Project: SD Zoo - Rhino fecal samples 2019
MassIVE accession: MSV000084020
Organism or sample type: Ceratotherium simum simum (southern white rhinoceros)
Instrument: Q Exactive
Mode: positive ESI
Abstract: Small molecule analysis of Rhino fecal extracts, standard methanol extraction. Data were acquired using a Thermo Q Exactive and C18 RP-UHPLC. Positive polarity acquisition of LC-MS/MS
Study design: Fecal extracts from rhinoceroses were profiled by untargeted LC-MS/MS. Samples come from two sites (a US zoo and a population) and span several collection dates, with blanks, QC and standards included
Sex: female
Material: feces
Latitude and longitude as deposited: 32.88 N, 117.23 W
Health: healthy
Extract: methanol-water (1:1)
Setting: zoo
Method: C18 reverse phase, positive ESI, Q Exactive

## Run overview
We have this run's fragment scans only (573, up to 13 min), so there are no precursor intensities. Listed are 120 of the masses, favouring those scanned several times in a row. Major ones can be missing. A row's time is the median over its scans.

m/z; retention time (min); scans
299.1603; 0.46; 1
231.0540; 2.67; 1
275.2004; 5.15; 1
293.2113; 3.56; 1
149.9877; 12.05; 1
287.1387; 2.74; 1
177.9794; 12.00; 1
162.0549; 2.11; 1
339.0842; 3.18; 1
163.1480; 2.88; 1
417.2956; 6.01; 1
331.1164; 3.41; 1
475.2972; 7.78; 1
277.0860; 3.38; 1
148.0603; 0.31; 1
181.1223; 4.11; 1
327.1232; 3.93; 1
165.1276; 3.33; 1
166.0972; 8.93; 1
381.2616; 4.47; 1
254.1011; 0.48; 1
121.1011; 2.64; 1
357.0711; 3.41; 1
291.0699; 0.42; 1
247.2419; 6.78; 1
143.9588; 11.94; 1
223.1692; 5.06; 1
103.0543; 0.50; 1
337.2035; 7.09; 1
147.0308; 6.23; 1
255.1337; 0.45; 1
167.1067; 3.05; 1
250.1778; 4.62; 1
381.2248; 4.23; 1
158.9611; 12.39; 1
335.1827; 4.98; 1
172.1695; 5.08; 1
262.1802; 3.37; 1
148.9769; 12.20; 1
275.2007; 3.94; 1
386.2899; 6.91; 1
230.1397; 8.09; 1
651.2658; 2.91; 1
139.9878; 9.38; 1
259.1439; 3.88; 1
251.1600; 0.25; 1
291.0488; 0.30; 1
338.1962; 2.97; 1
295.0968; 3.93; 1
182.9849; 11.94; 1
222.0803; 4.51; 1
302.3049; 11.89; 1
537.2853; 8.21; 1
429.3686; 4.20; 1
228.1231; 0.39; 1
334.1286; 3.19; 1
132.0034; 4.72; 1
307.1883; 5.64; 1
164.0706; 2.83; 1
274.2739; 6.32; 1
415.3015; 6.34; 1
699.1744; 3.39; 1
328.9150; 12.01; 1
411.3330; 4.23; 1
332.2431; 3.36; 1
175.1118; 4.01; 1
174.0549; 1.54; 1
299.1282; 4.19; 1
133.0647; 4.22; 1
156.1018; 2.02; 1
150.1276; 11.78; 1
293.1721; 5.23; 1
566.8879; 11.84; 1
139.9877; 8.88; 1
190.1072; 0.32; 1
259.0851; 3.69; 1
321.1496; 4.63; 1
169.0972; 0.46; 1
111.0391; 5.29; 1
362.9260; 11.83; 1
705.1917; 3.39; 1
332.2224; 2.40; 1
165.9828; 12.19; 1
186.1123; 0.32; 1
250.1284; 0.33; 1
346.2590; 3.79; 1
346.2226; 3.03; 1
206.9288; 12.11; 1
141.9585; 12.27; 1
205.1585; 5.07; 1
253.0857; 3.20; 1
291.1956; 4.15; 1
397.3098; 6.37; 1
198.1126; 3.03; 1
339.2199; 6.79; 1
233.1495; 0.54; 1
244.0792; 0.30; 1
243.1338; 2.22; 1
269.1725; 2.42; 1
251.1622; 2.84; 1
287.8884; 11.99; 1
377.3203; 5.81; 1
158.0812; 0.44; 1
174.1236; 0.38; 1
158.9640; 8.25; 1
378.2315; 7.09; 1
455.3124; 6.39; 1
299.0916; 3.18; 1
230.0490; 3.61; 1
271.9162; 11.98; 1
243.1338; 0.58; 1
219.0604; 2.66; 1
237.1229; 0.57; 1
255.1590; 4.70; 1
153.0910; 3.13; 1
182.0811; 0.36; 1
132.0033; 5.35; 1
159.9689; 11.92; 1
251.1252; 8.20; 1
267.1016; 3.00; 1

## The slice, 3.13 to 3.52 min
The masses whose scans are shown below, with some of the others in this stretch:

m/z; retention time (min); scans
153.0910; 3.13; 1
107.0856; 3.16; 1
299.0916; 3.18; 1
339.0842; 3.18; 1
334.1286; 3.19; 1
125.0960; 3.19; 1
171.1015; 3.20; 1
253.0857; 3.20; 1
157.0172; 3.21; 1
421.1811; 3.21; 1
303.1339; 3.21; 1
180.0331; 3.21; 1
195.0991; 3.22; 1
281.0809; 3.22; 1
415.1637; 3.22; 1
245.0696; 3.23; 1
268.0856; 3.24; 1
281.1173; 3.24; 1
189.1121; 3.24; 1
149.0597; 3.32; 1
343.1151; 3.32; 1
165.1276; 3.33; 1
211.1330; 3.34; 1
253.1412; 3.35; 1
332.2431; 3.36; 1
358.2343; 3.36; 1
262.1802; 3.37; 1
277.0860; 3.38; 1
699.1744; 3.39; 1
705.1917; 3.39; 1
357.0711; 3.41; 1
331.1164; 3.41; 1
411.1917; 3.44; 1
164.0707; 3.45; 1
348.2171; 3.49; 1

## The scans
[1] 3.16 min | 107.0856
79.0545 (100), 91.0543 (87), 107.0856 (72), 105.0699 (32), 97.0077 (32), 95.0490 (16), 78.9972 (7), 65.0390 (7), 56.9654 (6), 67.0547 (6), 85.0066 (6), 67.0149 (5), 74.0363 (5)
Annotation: The ion is C8H11+. Estimated probability 1.00.
Candidates for C8H12O [M+H-H2O]+, with the chance of each: 2,5-dimethylcyclohexa-2,4-dien-1-ol, CC1=CC=C(C)C(O)C1: 0.07 | 1,5-dimethylcyclohexa-2,4-dien-1-ol, CC1=CC=CC(C)(O)C1: 0.06 | 1,4-dimethylcyclohexa-2,4-dien-1-ol, CC1=CCC(C)(O)C=C1: 0.05 | something else: 0.82

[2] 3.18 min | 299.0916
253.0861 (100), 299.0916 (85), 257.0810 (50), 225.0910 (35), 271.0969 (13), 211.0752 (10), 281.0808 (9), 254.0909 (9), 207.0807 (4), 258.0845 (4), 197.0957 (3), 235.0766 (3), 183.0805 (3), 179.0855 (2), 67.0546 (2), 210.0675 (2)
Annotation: The ion is C17H15O5+. Estimated probability 1.00.

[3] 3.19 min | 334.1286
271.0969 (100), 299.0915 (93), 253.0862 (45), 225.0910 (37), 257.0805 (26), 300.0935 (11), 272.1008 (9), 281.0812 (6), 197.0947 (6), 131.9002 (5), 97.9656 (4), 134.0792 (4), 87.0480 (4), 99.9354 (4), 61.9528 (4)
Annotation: Peaks explained: 299.0915 C17H15O5+, 271.0969 C16H15O4+. Likely formula C17H16O6 ([M+NH4]+, ion C17H20NO6+). Estimated probability 0.98.
Candidates for C17H16O6 [M+NH4]+, with the chance of each: O=C(O)Cc1cc(Cc2ccc(O)c(CC(=O)O)c2)ccc1O: 0.20 | O=C(O)CCc1ccc(O)c(-c2cc(CC(=O)O)ccc2O)c1 (in silico): 0.04 | something else: 0.76

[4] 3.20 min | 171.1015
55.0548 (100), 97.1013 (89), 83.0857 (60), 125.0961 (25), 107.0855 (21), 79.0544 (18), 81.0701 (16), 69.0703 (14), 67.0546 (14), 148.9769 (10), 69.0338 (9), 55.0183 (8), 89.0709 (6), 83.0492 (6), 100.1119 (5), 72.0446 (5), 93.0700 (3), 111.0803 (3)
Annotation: The ion is C9H15O3+. Estimated probability 1.00.

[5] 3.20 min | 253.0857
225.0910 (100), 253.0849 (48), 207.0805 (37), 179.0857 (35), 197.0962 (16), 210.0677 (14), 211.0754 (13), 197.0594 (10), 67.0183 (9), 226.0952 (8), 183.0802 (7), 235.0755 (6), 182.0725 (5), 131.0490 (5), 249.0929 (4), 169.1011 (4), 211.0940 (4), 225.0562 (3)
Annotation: Fragments: 225.0910 C15H13O2+, 207.0805 C15H11O+. The ion is C16H13O3+. Estimated probability 1.00.

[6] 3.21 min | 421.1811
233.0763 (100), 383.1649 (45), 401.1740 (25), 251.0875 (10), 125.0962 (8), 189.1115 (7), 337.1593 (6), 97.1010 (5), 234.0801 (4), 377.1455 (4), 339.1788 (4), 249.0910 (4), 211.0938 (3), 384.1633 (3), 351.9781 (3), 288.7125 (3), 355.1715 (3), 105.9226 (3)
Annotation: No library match. No confident formula. Precursor loses HF to 401.1740. By mass alone: 125.0962 C8H13O+.

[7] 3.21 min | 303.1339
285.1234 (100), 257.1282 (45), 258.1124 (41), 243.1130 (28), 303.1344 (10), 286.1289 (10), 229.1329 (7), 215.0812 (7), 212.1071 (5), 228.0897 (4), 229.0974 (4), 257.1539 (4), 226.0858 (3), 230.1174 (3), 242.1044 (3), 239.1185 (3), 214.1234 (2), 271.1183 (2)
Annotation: Likely formula C16H18N2O4 ([M+H]+, ion C16H19N2O4+). Estimated probability 0.95.
Candidates for C16H18N2O4 [M+H]+, with the chance of each: C=CC1=C(C)C(=CC2=C(C)C(CCC(=O)O)C(=O)N2)NC1=O: 0.38 | C=CC1=C(C)C(=O)NC1=CC1=C(C)C(CCC(=O)O)C(=O)N1: 0.35 | something else: 0.27

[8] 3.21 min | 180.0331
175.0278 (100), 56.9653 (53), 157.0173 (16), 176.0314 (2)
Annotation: Probably not a sample metabolite as such: calcium adduct ion, CaC7H10NO2+. Estimated probability 0.60.

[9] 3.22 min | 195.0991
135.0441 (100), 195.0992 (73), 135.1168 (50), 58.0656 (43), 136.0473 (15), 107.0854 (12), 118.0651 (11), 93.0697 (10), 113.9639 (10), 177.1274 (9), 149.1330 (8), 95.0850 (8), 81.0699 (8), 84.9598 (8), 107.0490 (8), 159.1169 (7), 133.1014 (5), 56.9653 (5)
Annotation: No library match. No confident formula. By mass alone: 118.0651 C8H8N+, 95.0850 C7H11+, 81.0699 C6H9+, 58.0656 C3H8N+.

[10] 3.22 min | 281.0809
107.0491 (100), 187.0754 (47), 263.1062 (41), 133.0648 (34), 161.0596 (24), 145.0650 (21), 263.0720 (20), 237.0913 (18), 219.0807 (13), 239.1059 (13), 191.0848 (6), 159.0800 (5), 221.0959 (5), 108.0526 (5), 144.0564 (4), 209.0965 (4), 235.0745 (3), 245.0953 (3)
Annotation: Likely formula C17H12O4 ([M+H]+, ion C17H13O4+). Estimated probability 0.88.

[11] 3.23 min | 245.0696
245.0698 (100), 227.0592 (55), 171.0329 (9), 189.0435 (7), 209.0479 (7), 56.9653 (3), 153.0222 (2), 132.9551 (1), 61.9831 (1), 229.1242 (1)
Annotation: Likely metal adduct ion. Estimated probability 0.92.

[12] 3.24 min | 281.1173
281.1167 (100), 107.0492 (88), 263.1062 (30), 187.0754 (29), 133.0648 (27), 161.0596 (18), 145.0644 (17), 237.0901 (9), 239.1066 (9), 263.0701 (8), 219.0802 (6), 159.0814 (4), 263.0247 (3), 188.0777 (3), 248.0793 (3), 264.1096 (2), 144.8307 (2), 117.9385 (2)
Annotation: The ion is C18H17O3+. Estimated probability 1.00.

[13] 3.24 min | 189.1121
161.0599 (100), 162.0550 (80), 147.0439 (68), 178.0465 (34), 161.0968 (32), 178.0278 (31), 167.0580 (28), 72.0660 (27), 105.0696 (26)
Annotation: The ion is C9H17O4+. A better scan would help confirm this.

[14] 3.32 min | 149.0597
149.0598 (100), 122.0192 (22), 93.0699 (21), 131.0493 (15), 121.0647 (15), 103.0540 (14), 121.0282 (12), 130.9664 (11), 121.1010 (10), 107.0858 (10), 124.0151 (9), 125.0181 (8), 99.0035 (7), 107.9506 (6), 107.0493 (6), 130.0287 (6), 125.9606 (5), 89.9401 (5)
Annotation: Assigned product ions: 131.0493 C9H7O+, 93.0699 C7H9+. The ion is C9H9O2+.

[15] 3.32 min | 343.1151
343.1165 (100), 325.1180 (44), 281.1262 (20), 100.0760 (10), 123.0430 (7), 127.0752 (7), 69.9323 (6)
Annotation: Best ion formula, uncertain: C17H20NaO6+. This ion alone may not settle the call.

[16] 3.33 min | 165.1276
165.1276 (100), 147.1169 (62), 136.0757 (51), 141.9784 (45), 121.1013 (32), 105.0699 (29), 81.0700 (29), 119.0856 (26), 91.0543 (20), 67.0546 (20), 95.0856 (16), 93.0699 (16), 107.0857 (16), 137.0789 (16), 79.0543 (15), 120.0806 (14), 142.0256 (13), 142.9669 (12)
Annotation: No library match. No confident formula. Precursor loses H2O to 147.1169, C2H6O to 119.0856. By mass alone: 147.1169 C11H15+, 121.1013 C9H13+, 119.0856 C9H11+, 105.0699 C8H9+, 81.0700 C6H9+.

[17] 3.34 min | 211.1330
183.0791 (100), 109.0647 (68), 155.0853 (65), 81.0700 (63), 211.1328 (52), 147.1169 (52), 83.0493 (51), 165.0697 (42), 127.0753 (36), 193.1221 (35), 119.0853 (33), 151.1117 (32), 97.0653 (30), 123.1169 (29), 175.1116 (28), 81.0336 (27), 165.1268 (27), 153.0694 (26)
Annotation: The ion is C12H19O3+. Estimated probability 1.00.

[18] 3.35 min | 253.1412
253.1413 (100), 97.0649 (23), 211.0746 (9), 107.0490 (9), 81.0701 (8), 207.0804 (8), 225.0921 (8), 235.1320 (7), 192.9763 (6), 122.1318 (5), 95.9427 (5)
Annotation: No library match. No confident formula. Precursor loses H2O to 235.1320. By mass alone: 97.0649 C6H9O+, 81.0701 C6H9+.

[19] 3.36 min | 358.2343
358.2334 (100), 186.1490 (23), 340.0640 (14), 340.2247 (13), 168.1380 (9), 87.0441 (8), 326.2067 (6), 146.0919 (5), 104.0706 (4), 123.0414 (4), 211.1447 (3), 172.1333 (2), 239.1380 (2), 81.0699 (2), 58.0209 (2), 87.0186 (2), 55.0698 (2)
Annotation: Best ion formula, uncertain: C17H32N3O5+. A better scan would help confirm this. Estimated probability 0.77.

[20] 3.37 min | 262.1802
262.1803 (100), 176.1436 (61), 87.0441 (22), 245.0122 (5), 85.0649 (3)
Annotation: Assigned product ions: 176.1436 C12H18N+, 87.0441 C4H7O2+, 85.0649 C5H9O+. The ion is C16H24NO2+. Estimated probability 0.94.

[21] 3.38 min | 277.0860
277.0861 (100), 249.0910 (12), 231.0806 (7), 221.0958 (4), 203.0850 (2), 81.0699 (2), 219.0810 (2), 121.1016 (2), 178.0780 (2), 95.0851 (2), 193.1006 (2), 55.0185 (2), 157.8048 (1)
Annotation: Peaks explained: 249.0910 C17H13O2+, 231.0806 C17H11O+, 221.0958 C16H13O+, 219.0810 C16H11O+, 203.0850 C16H11+, 193.1006 C15H13+. Likely formula C18H12O3 ([M+H]+, ion C18H13O3+). Estimated probability 0.76.
Candidates for C18H12O3 [M+H]+, with the chance of each: Tanshinone I, Cc1coc2c1C(=O)C(=O)c1c-2ccc2c(C)cccc12: 0.25 | something else: 0.75

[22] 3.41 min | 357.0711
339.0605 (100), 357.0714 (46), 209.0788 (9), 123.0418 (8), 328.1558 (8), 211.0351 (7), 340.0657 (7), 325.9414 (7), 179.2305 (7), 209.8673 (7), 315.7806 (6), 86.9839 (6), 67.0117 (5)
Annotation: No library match. Formula candidates: C14H19ClNaO7+, score 0.44. Precursor loses H2O to 339.0605.

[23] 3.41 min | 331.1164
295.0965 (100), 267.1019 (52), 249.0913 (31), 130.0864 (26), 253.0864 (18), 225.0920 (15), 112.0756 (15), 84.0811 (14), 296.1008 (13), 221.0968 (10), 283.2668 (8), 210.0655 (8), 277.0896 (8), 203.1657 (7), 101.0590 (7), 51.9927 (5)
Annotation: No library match. No confident formula. Precursor loses 2 H2O to 295.0965. By mass alone: 130.0864 C6H12NO2+, 112.0756 C6H10NO+, 84.0811 C5H10N+.

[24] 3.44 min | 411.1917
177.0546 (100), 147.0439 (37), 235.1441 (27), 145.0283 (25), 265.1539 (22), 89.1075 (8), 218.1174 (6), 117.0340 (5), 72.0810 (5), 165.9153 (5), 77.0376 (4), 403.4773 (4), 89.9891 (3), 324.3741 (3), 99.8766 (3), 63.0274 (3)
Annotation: Likely COc1cc(C=CC(=O)NCCCCNC(=O)C=Cc2ccc(O)cc2)ccc1O (C23H26N2O5, [M+H]+). Estimated probability 0.72.
Candidates for C23H26N2O5 [M+H]+, with the chance of each: COc1cc(C=CC(=O)NCCCCNC(=O)C=Cc2ccc(O)cc2)ccc1O: 0.72 | Coumaroyl feruloylputrescine, COc1cc(C=CC(=O)N(CCCCN)C(=O)C=Cc2ccc(O)cc2)ccc1O: 0.04 | something else: 0.24

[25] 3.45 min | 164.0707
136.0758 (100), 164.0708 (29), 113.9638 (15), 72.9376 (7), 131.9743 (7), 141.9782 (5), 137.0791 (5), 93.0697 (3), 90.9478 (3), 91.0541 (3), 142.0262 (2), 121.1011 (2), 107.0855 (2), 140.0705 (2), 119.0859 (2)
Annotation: The ion is C9H10NO2+. Estimated probability 0.98.
Candidates for C9H11NO3 [M+H-H2O]+, with the chance of each: Tyrosine, NC(Cc1ccc(O)cc1)C(=O)O: 0.15 | 2-(2-imino-6-oxocyclohexylidene)propanoic acid, CC(C(=O)O)=C1C(=N)CCCC1=O: 0.05 | CC(=O)c1c(CO)cnc(C)c1O: 0.04 | 3-Hydroxyphenylalanine, NC(Cc1cccc(O)c1)C(=O)O: 0.03 | something else: 0.73

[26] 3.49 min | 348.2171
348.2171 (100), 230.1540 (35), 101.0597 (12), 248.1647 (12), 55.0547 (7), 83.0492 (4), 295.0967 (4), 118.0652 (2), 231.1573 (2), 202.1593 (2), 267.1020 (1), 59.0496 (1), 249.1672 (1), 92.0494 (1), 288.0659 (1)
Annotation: Fragments: 248.1647 C15H22NO2+, 230.1540 C15H20NO+, 118.0652 C8H8N+, 101.0597 C5H9O2+, 83.0492 C5H7O+, 55.0547 C4H7+. Best ion formula, uncertain: C20H30NO4+. Estimated probability 0.89.

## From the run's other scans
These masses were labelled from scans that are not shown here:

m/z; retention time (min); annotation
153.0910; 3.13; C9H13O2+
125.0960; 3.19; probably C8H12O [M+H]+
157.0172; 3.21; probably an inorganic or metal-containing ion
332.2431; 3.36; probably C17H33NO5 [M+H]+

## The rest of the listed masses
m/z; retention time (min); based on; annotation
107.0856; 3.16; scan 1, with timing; probably [M+H-H2O]+ of the molecule that gives 125.0960 (C8H12O)
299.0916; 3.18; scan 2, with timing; probably [M+H-H2O]+ of the molecule that gives 334.1286 (C17H16O6)
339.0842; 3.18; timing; probably [M+Na]+ of the molecule that gives 334.1286 (C17H16O6)
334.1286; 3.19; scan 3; probably C17H16O6 [M+NH4]+
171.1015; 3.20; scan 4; C9H15O3+
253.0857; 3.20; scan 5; C16H13O3+
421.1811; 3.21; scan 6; not assigned
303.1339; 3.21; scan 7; probably C16H18N2O4 [M+H]+
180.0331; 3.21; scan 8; probably a calcium adduct ion
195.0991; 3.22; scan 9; not assigned
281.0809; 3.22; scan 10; probably C17H12O4 [M+H]+
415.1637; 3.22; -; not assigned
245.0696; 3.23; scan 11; probably a metal adduct ion
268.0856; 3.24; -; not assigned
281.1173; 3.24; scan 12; C18H17O3+
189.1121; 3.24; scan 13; probably C9H17O4+
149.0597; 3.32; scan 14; probably C9H9O2+
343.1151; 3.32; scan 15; tentatively C17H20NaO6+
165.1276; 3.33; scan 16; not assigned
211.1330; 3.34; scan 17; C12H19O3+
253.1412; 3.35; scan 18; not assigned
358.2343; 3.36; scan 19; tentatively C17H32N3O5+
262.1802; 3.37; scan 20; C16H24NO2+
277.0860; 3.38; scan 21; probably C18H12O3 [M+H]+
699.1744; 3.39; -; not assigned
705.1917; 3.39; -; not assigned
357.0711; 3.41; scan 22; not assigned
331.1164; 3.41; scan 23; not assigned
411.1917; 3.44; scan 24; likely COc1cc(C=CC(=O)NCCCCNC(=O)C=Cc2ccc(O)cc2)ccc1O, C23H26N2O5 [M+H]+
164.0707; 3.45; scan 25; C9H10NO2+
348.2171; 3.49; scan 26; tentatively C20H30NO4+

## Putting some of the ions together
- At 3.19 min, 3 masses probably come from one molecule, C17H16O6: 334.1286 [M+NH4]+, 339.0842 [M+Na]+ and 299.0916 [M+H-H2O]+.
- At 3.19 min, 2 masses probably come from one molecule, C8H12O: 125.0960 [M+H]+ and 107.0856 [M+H-H2O]+.